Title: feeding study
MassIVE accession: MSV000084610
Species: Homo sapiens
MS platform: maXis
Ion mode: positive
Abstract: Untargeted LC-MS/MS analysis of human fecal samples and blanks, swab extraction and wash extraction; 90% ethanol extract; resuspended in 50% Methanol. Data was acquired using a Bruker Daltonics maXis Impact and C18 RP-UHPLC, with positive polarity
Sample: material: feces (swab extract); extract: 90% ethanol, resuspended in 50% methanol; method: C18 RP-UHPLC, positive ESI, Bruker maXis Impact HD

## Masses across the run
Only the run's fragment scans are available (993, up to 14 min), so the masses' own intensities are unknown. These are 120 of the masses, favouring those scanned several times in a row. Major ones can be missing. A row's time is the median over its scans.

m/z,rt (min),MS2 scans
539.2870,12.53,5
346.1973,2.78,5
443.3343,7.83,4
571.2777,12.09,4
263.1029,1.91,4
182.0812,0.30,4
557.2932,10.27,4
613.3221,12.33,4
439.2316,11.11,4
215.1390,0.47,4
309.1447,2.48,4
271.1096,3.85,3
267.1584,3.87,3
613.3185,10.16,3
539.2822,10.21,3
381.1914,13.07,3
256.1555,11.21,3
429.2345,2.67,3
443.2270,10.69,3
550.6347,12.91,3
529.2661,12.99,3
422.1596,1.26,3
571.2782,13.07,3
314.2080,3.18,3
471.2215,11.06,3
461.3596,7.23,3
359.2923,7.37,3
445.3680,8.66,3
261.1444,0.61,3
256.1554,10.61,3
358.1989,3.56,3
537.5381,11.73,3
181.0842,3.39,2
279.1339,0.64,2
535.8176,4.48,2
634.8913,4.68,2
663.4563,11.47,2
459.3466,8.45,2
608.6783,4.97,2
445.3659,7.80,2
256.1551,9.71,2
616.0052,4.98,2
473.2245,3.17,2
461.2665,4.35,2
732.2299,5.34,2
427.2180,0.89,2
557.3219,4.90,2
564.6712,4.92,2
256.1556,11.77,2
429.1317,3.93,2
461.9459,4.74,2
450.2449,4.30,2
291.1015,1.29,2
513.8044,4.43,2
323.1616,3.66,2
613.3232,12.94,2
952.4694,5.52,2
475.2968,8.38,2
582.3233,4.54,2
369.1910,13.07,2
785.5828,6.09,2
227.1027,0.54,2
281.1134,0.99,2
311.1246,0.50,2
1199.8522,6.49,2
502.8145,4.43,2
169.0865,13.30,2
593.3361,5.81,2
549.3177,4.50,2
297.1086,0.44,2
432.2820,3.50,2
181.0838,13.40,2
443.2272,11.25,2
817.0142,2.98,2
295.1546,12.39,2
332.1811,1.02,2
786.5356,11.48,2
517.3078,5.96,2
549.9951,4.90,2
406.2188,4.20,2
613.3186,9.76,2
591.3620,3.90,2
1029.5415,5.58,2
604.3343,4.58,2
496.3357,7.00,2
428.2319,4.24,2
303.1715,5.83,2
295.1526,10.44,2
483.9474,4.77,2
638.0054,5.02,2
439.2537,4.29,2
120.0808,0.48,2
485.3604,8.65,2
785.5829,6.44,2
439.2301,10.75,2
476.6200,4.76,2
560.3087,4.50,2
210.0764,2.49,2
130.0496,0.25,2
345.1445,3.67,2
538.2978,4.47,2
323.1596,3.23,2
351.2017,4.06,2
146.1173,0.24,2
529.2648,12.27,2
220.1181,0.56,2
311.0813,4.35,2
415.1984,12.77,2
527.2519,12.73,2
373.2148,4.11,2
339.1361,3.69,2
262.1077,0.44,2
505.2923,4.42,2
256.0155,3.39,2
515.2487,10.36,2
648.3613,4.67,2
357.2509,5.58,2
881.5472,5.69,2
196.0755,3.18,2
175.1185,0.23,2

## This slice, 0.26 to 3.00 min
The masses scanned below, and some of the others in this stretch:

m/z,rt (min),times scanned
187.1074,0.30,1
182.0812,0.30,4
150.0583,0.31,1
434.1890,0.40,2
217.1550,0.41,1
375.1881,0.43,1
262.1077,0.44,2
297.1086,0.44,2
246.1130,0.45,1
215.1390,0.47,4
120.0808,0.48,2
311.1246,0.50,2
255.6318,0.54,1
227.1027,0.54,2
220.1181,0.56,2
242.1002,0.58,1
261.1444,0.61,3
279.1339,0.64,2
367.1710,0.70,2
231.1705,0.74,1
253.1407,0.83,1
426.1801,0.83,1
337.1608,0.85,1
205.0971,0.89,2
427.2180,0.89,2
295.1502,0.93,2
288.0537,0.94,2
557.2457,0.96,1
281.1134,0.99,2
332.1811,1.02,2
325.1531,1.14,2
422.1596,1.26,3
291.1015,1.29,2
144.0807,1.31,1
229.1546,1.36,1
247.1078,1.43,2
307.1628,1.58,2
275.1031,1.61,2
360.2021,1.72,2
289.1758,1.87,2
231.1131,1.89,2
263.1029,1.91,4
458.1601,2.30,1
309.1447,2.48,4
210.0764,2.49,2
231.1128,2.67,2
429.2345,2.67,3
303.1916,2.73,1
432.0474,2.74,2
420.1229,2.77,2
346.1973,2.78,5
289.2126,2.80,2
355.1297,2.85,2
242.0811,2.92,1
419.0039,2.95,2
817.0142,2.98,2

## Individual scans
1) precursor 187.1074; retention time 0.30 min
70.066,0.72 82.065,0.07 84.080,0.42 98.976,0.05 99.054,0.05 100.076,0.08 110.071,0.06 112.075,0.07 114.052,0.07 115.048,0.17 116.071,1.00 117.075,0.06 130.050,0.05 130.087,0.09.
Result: Ion C8H15N2O3+, likely [M+H]+ of C8H14N2O3; structure open.
Structure candidates for C8H14N2O3 [M+H]+, most likely first:
- 43% Alanyl-proline, CC(N)C(=O)N1CCCC1C(=O)O
- 57% none of these
Peak formulas, by exact mass:
- 130.087 C6H12NO2+ (C2H3NO lost)
- 130.050 C5H8NO3+ (C3H7N lost)
- 116.071 C5H10NO2+ (C3H5NO lost)
- 112.075 C6H10NO+ (C2H5NO2 lost)
- 100.076 C5H10NO+ (C3H5NO2 lost)
- 84.080 C5H10N+ (C3H5NO3 lost)
- 82.065 C5H8N+ (C3H7NO3 lost)
- 70.066 C4H8N+ (C4H7NO3 lost)

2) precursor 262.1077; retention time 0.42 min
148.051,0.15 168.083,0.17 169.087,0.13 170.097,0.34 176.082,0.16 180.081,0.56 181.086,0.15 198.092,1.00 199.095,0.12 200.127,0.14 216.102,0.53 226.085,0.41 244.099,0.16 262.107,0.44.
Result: Ion C14H16NO4+, likely [M+H]+ of C14H15NO4; structure open.
Peak formulas, by exact mass:
- 262.107 precursor
- 244.099 C14H14NO3+ (H2O lost)
- 226.085 C14H12NO2+ (2 H2O lost)
- 216.102 C13H14NO2+ (CH2O2 lost)
- 198.092 C13H12NO+ (CH2O2 + H2O lost)
- 180.081 C13H10N+
- 170.097 C12H12N+ (C2H4O4 lost)
- 169.087 C9H13O3+ (C5H3NO lost)
- 168.083 C12H10N+ (C2H6O4 lost)

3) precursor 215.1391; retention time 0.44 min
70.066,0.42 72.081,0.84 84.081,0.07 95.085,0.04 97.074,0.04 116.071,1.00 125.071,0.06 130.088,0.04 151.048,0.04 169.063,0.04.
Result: Ion C10H19N2O3+, likely [M+H]+ of C10H18N2O3; structure open. Class: Carboxylic acids and derivatives.
Peak formulas, by exact mass:
- 125.071 C6H9N2O+ (C4H10O2 lost)
- 116.071 C5H10NO2+ (C5H9NO lost)
- 84.081 C5H10N+ (C5H9NO3 lost)
- 72.081 C4H10N+ (C6H9NO3 lost)
- 70.066 C4H8N+ (C6H11NO3 lost)

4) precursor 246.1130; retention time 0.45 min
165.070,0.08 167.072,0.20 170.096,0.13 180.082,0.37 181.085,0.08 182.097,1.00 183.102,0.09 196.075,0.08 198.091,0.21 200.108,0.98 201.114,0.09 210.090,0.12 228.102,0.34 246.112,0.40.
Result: Ion formula C14H16NO3+; adduct and structure open.
Peak formulas, by exact mass:
- 246.112 precursor
- 228.102 C14H14NO2+ (H2O lost)
- 210.090 C14H12NO+ (2 H2O lost)
- 200.108 C13H14NO+ (CH2O2 lost)
- 198.091 C13H12NO+ (CH4O2 lost)
- 196.075 C13H10NO+
- 182.097 C13H12N+ (CH2O2 + H2O lost)
- 180.082 C13H10N+
- 170.096 C12H12N+ (C2H4O3 lost)
- 165.070 C13H9+

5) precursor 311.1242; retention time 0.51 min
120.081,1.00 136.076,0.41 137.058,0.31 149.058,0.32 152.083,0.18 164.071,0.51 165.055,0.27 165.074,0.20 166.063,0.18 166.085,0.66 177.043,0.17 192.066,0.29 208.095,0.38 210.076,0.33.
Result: Tentative composition C12H20N2NaO6+. The call may need more than this one scan.
Structure candidates for C12H20N2O6 [M+Na]+, most likely first:
- 10% CC(=O)NC(CCC(=O)NC(C(=O)O)C(C)C)C(=O)O (in silico)
- 5% CCCC(NC(=O)CCC(NC(C)=O)C(=O)O)C(=O)O
- 85% none of these
Peak formulas, by exact mass:
- 192.066 C10H10NO3+
- 165.055 C9H9O3+
- 164.071 C9H10NO2+
- 149.058 C7H10NaO2+ (C5H10N2O4 lost)
- 136.076 C8H10NO+ (C4H10NNaO5 lost)
- 120.081 C8H10N+ (C4H10NNaO6 lost)

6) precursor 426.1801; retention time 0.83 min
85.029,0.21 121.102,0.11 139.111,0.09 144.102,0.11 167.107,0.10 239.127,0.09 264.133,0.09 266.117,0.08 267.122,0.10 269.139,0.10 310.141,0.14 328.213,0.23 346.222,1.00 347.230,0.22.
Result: Losses from the precursor: SO3 to 346.222. Low-mass fragments fit 121.102 C9H13+, 85.029 C4H5O2+. Formula: undetermined. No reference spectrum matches.

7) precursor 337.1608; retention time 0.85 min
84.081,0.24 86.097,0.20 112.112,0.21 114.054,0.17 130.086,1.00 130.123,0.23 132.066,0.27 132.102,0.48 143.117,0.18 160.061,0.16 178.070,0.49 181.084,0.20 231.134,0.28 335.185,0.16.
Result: Low-mass fragments fit 112.112 C7H14N+, 86.097 C5H12N+, 84.081 C5H10N+. Commonly read as 86.097 (leucine or isoleucine immonium), 84.081 (lysine or pipecolate immonium), though other structures fit. Formula: undetermined. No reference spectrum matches.

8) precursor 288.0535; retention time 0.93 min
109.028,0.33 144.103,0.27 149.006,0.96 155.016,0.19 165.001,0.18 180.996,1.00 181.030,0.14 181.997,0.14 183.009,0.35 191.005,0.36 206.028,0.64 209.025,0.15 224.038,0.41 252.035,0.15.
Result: Ion C11H14NO6S+, likely [M+H]+ of C11H13NO6S; structure open.
Peak formulas, by exact mass:
- 252.035 C11H10NO4S+ (2 H2O lost)
- 224.038 C10H10NO3S+ (CH2O2 + H2O lost)
- 206.028 C10H8NO2S+
- 180.996 C8H5O3S+ (C3H9NO3 lost)
- 165.001 C8H5O2S+ (C3H9NO4 lost)
- 155.016 C7H7O2S+ (C4H7NO4 lost)
- 149.006 C8H5OS+ (C3H9NO5 lost)
- 109.028 C6H5O2+ (C5H9NO4S lost)

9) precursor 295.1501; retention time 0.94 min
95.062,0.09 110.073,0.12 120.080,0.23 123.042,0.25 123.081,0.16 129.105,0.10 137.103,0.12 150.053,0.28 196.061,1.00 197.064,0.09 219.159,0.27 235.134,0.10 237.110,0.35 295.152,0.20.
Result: Formula: undetermined. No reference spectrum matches.

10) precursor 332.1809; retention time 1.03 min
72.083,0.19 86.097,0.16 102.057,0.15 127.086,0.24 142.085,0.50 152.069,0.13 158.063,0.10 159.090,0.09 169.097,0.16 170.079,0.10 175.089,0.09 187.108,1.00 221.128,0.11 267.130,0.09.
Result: [M+H]+ of C14H25N3O6; a weak lead is Asp-Val-Val, CC(C)C(NC(=O)C(NC(=O)C(N)CC(=O)O)C(C)C)C(=O)O or something close to it.
Peak formulas, by exact mass:
- 221.128 C12H17N2O2+
- 187.108 C8H15N2O3+ (C6H11NO3 lost)
- 169.097 C8H13N2O2+ (C6H13NO4 lost)
- 142.085 C7H12NO2+ (C7H14N2O4 lost)
- 127.086 C6H11N2O+
- 86.097 C5H12N+

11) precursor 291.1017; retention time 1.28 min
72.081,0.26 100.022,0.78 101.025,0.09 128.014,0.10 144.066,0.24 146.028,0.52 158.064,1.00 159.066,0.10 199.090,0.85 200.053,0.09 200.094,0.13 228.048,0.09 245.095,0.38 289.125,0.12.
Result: Ion C11H19N2O5S+, likely [M+H]+ of C11H18N2O5S; structure open.
Structure candidates for C11H18N2O5S [M+H]+, most likely first:
- 19% CC(C)C(NC(=O)C1CSCC(C(=O)O)N1)C(=O)O (in silico)
- 81% none of these
Peak formulas, by exact mass:
- 245.095 C10H17N2O3S+ (CH2O2 lost)
- 199.090 C9H15N2OS+ (C2H4O4 lost)
- 158.064 C7H12NOS+ (C4H7NO4 lost)
- 146.028 C5H8NO2S+ (C6H11NO3 lost)
- 144.066 C6H10NO3+ (C5H9NO2S lost)
- 100.022 C4H6NS+ (C7H13NO5 lost)
- 72.081 C4H10N+

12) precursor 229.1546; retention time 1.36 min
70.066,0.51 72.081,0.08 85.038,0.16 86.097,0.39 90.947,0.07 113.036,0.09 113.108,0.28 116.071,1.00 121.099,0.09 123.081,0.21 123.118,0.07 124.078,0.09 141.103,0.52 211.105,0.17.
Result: Ion C11H21N2O3+, likely [M+H]+ of C11H20N2O3; structure open. Class: Carboxylic acids and derivatives.
Peak formulas, by exact mass:
- 141.103 C7H13N2O+ (C4H8O2 lost)
- 123.118 C9H15+ (C2H6N2O3 lost)
- 123.081 C8H11O+ (C3H10N2O2 lost)
- 116.071 C5H10NO2+ (C6H11NO lost)
- 113.108 C6H13N2+ (C5H8O3 lost)
- 113.036 C4H5N2O2+ (C7H16O lost)
- 86.097 C5H12N+ (C6H9NO3 lost)
- 85.038 C3H5N2O+ (C8H16O2 lost)
- 72.081 C4H10N+ (C7H11NO3 lost)
- 70.066 C4H8N+ (C7H13NO3 lost)

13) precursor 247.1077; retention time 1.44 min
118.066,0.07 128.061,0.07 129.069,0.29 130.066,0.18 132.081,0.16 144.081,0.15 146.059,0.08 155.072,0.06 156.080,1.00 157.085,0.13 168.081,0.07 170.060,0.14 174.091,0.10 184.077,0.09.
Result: Ion C13H15N2O3+, likely [M+H]+ of C13H14N2O3; structure open.
Structure candidates for C13H14N2O3 [M+H]+, most likely first:
- 38% O=C(O)C1Cc2c([nH]c3ccccc23)C(CO)N1
- 4% 3-(2-acetyl-1H-indol-3-yl)-2-aminopropanoic acid, CC(=O)c1[nH]c2ccccc2c1CC(N)C(=O)O
- 3% 3-(3-acetylindol-3-yl)-2-aminopropanoic acid, CC(=O)C1(CC(N)C(=O)O)C=Nc2ccccc21
- 55% none of these
Peak formulas, by exact mass:
- 184.077 C12H10NO+ (CH5NO2 lost)
- 174.091 C11H12NO+ (C2H3NO2 lost)
- 170.060 C11H8NO+ (C2H7NO2 lost)
- 168.081 C12H10N+ (CH5NO3 lost)
- 156.080 C11H10N+ (C2H5NO3 lost)
- 155.072 C8H11O3+ (C5H4N2 lost)
- 146.059 C9H8NO+ (C4H7NO2 lost)
- 144.081 C10H10N+ (C3H5NO3 lost)
- 132.081 C9H10N+ (C4H5NO3 lost)
- 130.066 C9H8N+ (C4H7NO3 lost)
- 129.069 C10H9+ (C3H6N2O3 lost)
- 118.066 C8H8N+ (C5H7NO3 lost)

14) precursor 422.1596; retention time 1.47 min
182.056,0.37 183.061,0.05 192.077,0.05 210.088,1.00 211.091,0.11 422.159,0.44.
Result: Ion C19H25ClN5O4+, likely [M+H]+ of C19H24ClN5O4; structure open.
Structure candidates for C19H24ClN5O4 [M+H]+, most likely first:
- 50% O=c1n(CCCN2CCN(c3ccc(O)c(Cl)c3)CC2)nc2n1C=CC(O)C2O
- 50% none of these
Peak formulas, by exact mass:
- 422.159 precursor
- 192.077 C9H10N3O2+
- 182.056 C7H8N3O3+

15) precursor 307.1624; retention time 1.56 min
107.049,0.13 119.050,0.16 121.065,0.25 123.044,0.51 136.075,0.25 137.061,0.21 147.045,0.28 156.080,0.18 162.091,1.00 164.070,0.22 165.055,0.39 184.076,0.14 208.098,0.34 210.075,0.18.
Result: Formula: undetermined. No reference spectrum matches.

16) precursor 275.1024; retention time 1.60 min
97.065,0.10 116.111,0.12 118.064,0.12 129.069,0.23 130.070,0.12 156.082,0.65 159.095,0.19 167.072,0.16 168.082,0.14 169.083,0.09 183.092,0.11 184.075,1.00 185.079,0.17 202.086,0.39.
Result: Tentative formulas, best first: C14H15N2O4+ 0.65. The first would be C14H14N2O4 as [M+H]+. Under C14H15N2O4+: assigned ions: 202.086 C12H12NO2+, 184.075 C12H10NO+, 183.092 C12H11N2+, 168.082 C12H10N+, 167.072 C9H11O3+, 156.082 C11H10N+, 129.069 C10H9+, 118.064 C8H8N+, 97.065 C6H9O+. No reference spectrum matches.

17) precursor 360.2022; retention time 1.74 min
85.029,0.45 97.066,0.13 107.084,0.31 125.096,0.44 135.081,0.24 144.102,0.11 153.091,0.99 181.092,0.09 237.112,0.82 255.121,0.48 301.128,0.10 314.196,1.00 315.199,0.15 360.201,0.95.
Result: Ion C17H30NO7+, likely [M+H]+ of C17H29NO7; structure open.
Peak formulas, by exact mass:
- 360.201 precursor
- 314.196 C16H28NO5+ (CH2O2 lost)
- 301.128 C14H21O7+ (C3H9N lost)
- 255.121 C13H19O5+ (C4H11NO2 lost)
- 153.091 C9H13O2+
- 144.102 C7H14NO2+
- 135.081 C9H11O+
- 125.096 C8H13O+
- 97.066 C6H9O+
- 85.029 C4H5O2+

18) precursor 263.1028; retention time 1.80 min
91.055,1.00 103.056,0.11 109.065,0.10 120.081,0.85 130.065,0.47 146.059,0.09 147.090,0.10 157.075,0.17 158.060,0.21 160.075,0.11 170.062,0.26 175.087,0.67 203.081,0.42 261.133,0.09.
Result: [M+H]+ of C13H14N2O4; a weak lead is O=C(O)CC1NC(=O)C(Cc2ccccc2)NC1=O or something close to it.
Peak formulas, by exact mass:
- 203.081 C11H11N2O2+ (C2H4O2 lost)
- 175.087 C10H11N2O+ (C3H4O3 lost)
- 170.062 C11H8NO+ (C2H7NO3 lost)
- 160.075 C10H10NO+ (C3H5NO3 lost)
- 158.060 C10H8NO+ (C3H7NO3 lost)
- 157.075 C10H9N2+ (C3H6O4 lost)
- 130.065 C9H8N+ (C4H7NO4 lost)
- 120.081 C8H10N+ (C5H5NO4 lost)
- 109.065 C7H9O+ (C6H6N2O3 lost)
- 91.055 C7H7+ (C6H8N2O4 lost)

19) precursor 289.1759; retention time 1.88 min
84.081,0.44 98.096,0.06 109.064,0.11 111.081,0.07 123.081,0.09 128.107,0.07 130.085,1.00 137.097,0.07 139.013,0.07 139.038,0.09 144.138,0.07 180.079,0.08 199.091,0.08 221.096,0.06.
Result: Ion C13H25N2O5+, likely [M+H]+ of C13H24N2O5; structure open. This scan alone may not settle the call.
Peak formulas, by exact mass:
- 144.138 C8H18NO+ (C5H7NO4 lost)
- 139.013 C5H3N2O3+
- 137.097 C9H13O+ (C4H12N2O4 lost)
- 130.085 C6H12NO2+ (C7H13NO3 lost)
- 128.107 C7H14NO+ (C6H11NO4 lost)
- 123.081 C8H11O+ (C5H14N2O4 lost)
- 111.081 C7H11O+ (C6H14N2O4 lost)
- 109.064 C7H9O+ (C6H16N2O4 lost)
- 98.096 C6H12N+ (C7H13NO5 lost)
- 84.081 C5H10N+

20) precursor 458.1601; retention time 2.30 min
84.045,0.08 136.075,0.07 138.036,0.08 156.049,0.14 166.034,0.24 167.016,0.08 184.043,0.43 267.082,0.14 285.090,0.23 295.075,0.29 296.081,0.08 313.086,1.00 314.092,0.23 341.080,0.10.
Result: Tentative composition C19H28N3O8S+.
Peak formulas, by exact mass:
- 341.080 C14H17N2O6S+ (C5H11NO2 lost)
- 314.092 C10H20NO8S+ (C9H8N2 lost)
- 313.086 C13H17N2O5S+ (C6H11NO3 lost)
- 296.081 C10H18NO7S+ (C9H10N2O lost)
- 295.075 C13H15N2O4S+ (C6H13NO4 lost)
- 285.090 C12H17N2O4S+ (C7H11NO4 lost)
- 184.043 C8H10NO2S+
- 167.016 C8H7O2S+
- 156.049 C7H10NOS+
- 138.036 C7H8NS+
- 136.075 C8H10NO+
- 84.045 C4H6NO+

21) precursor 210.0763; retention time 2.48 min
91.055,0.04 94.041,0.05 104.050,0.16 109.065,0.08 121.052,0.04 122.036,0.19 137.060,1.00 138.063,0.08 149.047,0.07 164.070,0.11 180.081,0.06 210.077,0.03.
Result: Ion formula C10H12NO4+; adduct and structure open.
Peak formulas, by exact mass:
- 210.077 precursor
- 164.070 C9H10NO2+ (CH2O2 lost)
- 137.060 C8H9O2+ (C2H3NO2 lost)
- 109.065 C7H9O+ (C3H3NO3 lost)
- 104.050 C7H6N+ (C3H6O4 lost)

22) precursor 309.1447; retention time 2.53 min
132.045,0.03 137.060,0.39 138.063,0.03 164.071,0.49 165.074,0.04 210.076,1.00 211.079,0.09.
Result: Ion C15H21N2O5+, likely [M+H]+ of C15H20N2O5; structure open.
Peak formulas, by exact mass:
- 210.076 C10H12NO4+ (C5H9NO lost)
- 164.071 C9H10NO2+ (C6H11NO3 lost)
- 137.060 C8H9O2+ (C7H12N2O3 lost)

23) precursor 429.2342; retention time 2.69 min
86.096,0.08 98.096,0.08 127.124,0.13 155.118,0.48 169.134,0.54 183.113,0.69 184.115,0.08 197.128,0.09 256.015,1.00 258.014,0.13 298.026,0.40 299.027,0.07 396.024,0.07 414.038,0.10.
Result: Low-mass fragments fit 127.124 C7H15N2+, 98.096 C6H12N+, 86.096 C5H12N+. Formula: undetermined. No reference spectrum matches.

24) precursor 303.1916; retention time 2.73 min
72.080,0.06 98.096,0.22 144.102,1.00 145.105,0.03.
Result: Ion C14H27N2O5+, likely [M+H]+ of C14H26N2O5; structure open.
Peak formulas, by exact mass:
- 144.102 C7H14NO2+ (C7H13NO3 lost)
- 98.096 C6H12N+
- 72.080 C4H10N+

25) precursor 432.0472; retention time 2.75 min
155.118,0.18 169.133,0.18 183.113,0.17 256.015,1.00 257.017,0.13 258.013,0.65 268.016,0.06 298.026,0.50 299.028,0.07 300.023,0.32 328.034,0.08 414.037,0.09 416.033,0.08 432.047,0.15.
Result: [M+H]+ of C15H15Cl2N5O6; best candidate, uncertain: Nc1nnc(-c2cccc(Cl)c2Cl)c(NC2OC(C(=O)O)C(O)C(O)C2O)n1.
Structure candidates for C15H15Cl2N5O6 [M+H]+, most likely first:
- 66% Nc1nnc(-c2cccc(Cl)c2Cl)c(NC2OC(C(=O)O)C(O)C(O)C2O)n1
- 6% Nc1nc(NC2OC(C(=O)O)C(O)C(O)C2O)nnc1-c1cccc(Cl)c1Cl
- 28% none of these
Peak formulas, by exact mass:
- 432.047 precursor
- 414.037 C15H14Cl2N5O5+ (H2O lost)
- 256.015 C9H8Cl2N5+ (C6H8O6 lost)
- 183.113 C9H15N2O2+

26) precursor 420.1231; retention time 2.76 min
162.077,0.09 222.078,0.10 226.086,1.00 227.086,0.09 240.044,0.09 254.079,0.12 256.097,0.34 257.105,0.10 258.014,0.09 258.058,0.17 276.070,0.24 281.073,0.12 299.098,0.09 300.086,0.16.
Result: Tentative formulas, best first: C19H22N3O6S+ 0.41. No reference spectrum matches.

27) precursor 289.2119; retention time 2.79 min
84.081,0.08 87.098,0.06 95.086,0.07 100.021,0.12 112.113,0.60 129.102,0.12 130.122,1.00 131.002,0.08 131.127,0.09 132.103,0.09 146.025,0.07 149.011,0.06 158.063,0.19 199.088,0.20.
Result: Low-mass fragments fit 112.113 C7H14N+, 95.086 C7H11+, 84.081 C5H10N+. Tentative formulas, best first: C14H29N2O4+ 0.26. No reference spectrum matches.

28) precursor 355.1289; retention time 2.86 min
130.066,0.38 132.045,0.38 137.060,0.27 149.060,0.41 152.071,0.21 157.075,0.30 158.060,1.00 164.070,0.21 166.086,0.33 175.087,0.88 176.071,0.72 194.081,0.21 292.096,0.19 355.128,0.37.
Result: Ion C19H19N2O5+, likely [M+H]+ of C19H18N2O5; structure open.
Peak formulas, by exact mass:
- 355.128 precursor
- 292.096 C18H14NO3+ (CH5NO2 lost)
- 194.081 C10H12NO3+ (C9H7NO2 lost)
- 176.071 C10H10NO2+ (C9H9NO3 lost)
- 175.087 C10H11N2O+ (C9H8O4 lost)
- 166.086 C9H12NO2+ (C10H7NO3 lost)
- 164.070 C9H10NO2+ (C10H9NO3 lost)
- 158.060 C10H8NO+ (C9H11NO4 lost)
- 157.075 C10H9N2+ (C9H10O5 lost)
- 152.071 C8H10NO2+
- 149.060 C9H9O2+
- 137.060 C8H9O2+
- 132.045 C8H6NO+
- 130.066 C9H8N+

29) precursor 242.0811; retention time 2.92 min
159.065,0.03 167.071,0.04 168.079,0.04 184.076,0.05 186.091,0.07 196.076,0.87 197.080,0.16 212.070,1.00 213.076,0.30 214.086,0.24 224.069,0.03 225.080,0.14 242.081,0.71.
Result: Ion C14H12NO3+, likely [M+H]+ of C14H11NO3; structure open.
Peak formulas, by exact mass:
- 242.081 precursor
- 214.086 C13H12NO2+ (CO lost)
- 212.070 C13H10NO2+ (CH2O lost)
- 196.076 C13H10NO+ (CH2O2 lost)
- 186.091 C12H12NO+ (C2O2 lost)
- 184.076 C12H10NO+ (C2H2O2 lost)

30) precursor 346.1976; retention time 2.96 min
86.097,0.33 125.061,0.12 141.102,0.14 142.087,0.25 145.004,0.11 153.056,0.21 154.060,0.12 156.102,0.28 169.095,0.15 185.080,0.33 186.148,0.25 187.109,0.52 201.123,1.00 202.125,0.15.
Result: Tentative composition C15H28N3O6+.
Structure candidates for C15H27N3O6 [M+H]+, most likely first:
- 22% Leu-Asp-Val, CC(C)CC(N)C(=O)NC(CC(=O)O)C(=O)NC(C(=O)O)C(C)C
- 7% Asp-Ile-Val, CCC(C)C(NC(=O)C(N)CC(=O)O)C(=O)NC(C(=O)O)C(C)C
- 6% Asp-Leu-Val, CC(C)CC(NC(=O)C(N)CC(=O)O)C(=O)NC(C(=O)O)C(C)C
- 4% Ile-Asp-Val, CCC(C)C(N)C(=O)NC(CC(=O)O)C(=O)NC(C(=O)O)C(C)C
- 3% Val-Asp-Ile, CCC(C)C(NC(=O)C(CC(=O)O)NC(=O)C(N)C(C)C)C(=O)O
- 58% none of these
Peak formulas, by exact mass:
- 201.123 C9H17N2O3+ (C6H11NO3 lost)
- 187.109 C8H15N2O3+ (C7H13NO3 lost)
- 186.148 C10H20NO2+ (C5H8N2O4 lost)
- 156.102 C8H14NO2+ (C7H14N2O4 lost)
- 154.060 C6H8N3O2+ (C9H20O4 lost)
- 153.056 C8H9O3+ (C7H19N3O3 lost)
- 142.087 C7H12NO2+
- 141.102 C7H13N2O+
- 125.061 C7H9O2+
- 86.097 C5H12N+

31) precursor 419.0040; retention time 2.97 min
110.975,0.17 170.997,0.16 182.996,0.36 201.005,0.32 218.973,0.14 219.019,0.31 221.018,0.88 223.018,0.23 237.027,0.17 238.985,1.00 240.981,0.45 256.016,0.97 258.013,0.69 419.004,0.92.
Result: [M+Na]+ of C12H19Cl3O8; probably Sucralose, OCC1OC(OC2(CCl)OC(CCl)C(O)C2O)C(O)C(O)C1Cl or a near isomer.
Structure candidates for C12H19Cl3O8 [M+Na]+, most likely first:
- 6% OCC1OC(CCl)(OC2OC(CCl)C(Cl)C(O)C2O)C(O)C1O
- 6% Sucralose, OCC1OC(OC2(CCl)OC(CCl)C(O)C2O)C(O)C(O)C1Cl
- 5% OCC1(OC2OC(CCl)C(Cl)C(O)C2O)OC(CCl)C(O)C1O
- 4% OC1C(CCl)OC(OC2(CCl)OC(CCl)C(O)C2O)C(O)C1O
- 79% none of these
Peak formulas, by exact mass:
- 419.004 precursor
- 238.985 C6H10Cl2NaO4+ (C6H9ClO4 lost)
- 223.018 C11H8ClO3+
- 221.018 C6H11ClNaO5+ (C6H8Cl2O3 lost)
- 110.975 C3H5Cl2+

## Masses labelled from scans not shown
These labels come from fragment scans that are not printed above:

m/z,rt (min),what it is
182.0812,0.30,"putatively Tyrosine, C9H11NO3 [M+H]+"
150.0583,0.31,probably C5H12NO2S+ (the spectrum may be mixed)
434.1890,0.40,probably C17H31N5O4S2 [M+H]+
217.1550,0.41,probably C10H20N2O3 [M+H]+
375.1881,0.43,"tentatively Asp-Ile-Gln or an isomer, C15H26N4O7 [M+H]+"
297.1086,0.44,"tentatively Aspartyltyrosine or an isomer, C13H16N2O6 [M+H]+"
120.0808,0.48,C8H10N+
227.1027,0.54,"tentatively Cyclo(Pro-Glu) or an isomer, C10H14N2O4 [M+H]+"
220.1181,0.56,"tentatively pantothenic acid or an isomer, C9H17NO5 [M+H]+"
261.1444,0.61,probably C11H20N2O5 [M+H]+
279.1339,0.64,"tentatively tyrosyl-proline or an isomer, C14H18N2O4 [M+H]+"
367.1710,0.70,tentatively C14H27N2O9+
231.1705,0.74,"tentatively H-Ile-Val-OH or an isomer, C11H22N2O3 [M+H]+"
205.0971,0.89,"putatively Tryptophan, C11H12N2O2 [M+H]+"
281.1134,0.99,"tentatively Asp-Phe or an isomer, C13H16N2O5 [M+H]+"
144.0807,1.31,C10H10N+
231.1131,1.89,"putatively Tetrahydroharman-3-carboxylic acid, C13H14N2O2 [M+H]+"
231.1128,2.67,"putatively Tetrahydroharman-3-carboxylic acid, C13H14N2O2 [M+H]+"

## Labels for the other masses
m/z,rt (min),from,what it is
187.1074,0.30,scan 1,probably C8H14N2O3 [M+H]+
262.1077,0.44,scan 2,probably C14H15NO4 [M+H]+
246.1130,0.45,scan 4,C14H16NO3+
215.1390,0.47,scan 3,probably C10H18N2O3 [M+H]+
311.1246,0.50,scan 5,tentatively C12H20N2NaO6+
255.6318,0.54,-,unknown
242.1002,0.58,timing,probably [M+Na]+ of the molecule that gives 220.1181 (tentatively pantothenic acid or an isomer)
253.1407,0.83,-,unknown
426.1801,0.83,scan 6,unknown
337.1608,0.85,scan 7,unknown
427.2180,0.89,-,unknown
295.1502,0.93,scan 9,unknown
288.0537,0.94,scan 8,probably C11H13NO6S [M+H]+
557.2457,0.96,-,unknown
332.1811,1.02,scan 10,"tentatively Asp-Val-Val or an isomer, C14H25N3O6 [M+H]+"
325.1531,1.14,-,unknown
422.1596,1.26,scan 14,probably C19H24ClN5O4 [M+H]+
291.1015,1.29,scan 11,probably C11H18N2O5S [M+H]+
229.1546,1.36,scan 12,probably C11H20N2O3 [M+H]+
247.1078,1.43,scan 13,probably C13H14N2O3 [M+H]+
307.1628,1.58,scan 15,unknown
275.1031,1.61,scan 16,unknown
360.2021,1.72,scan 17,probably C17H29NO7 [M+H]+
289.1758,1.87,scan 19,probably C13H24N2O5 [M+H]+
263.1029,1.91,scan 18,"tentatively O=C(O)CC1NC(=O)C(Cc2ccccc2)NC1=O or an isomer, C13H14N2O4 [M+H]+"
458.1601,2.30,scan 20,tentatively C19H28N3O8S+
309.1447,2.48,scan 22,probably C15H20N2O5 [M+H]+
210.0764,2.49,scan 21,C10H12NO4+
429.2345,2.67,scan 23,unknown
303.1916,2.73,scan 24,probably C14H26N2O5 [M+H]+
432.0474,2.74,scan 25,"tentatively Nc1nnc(-c2cccc(Cl)c2Cl)c(NC2OC(C(=O)O)C(O)C(O)C2O)n1, C15H15Cl2N5O6 [M+H]+"
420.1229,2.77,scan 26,unknown
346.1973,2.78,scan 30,tentatively C15H28N3O6+
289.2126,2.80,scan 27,unknown
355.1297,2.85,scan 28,probably C19H18N2O5 [M+H]+
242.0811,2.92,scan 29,probably C14H11NO3 [M+H]+
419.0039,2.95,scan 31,"likely Sucralose or an isomer, C12H19Cl3O8 [M+Na]+"
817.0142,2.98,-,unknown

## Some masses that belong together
- At 0.56 min, 2 masses probably come from one molecule, tentatively pantothenic acid or an isomer (C9H17NO5): 220.1181 [M+H]+ and 242.1002 [M+Na]+.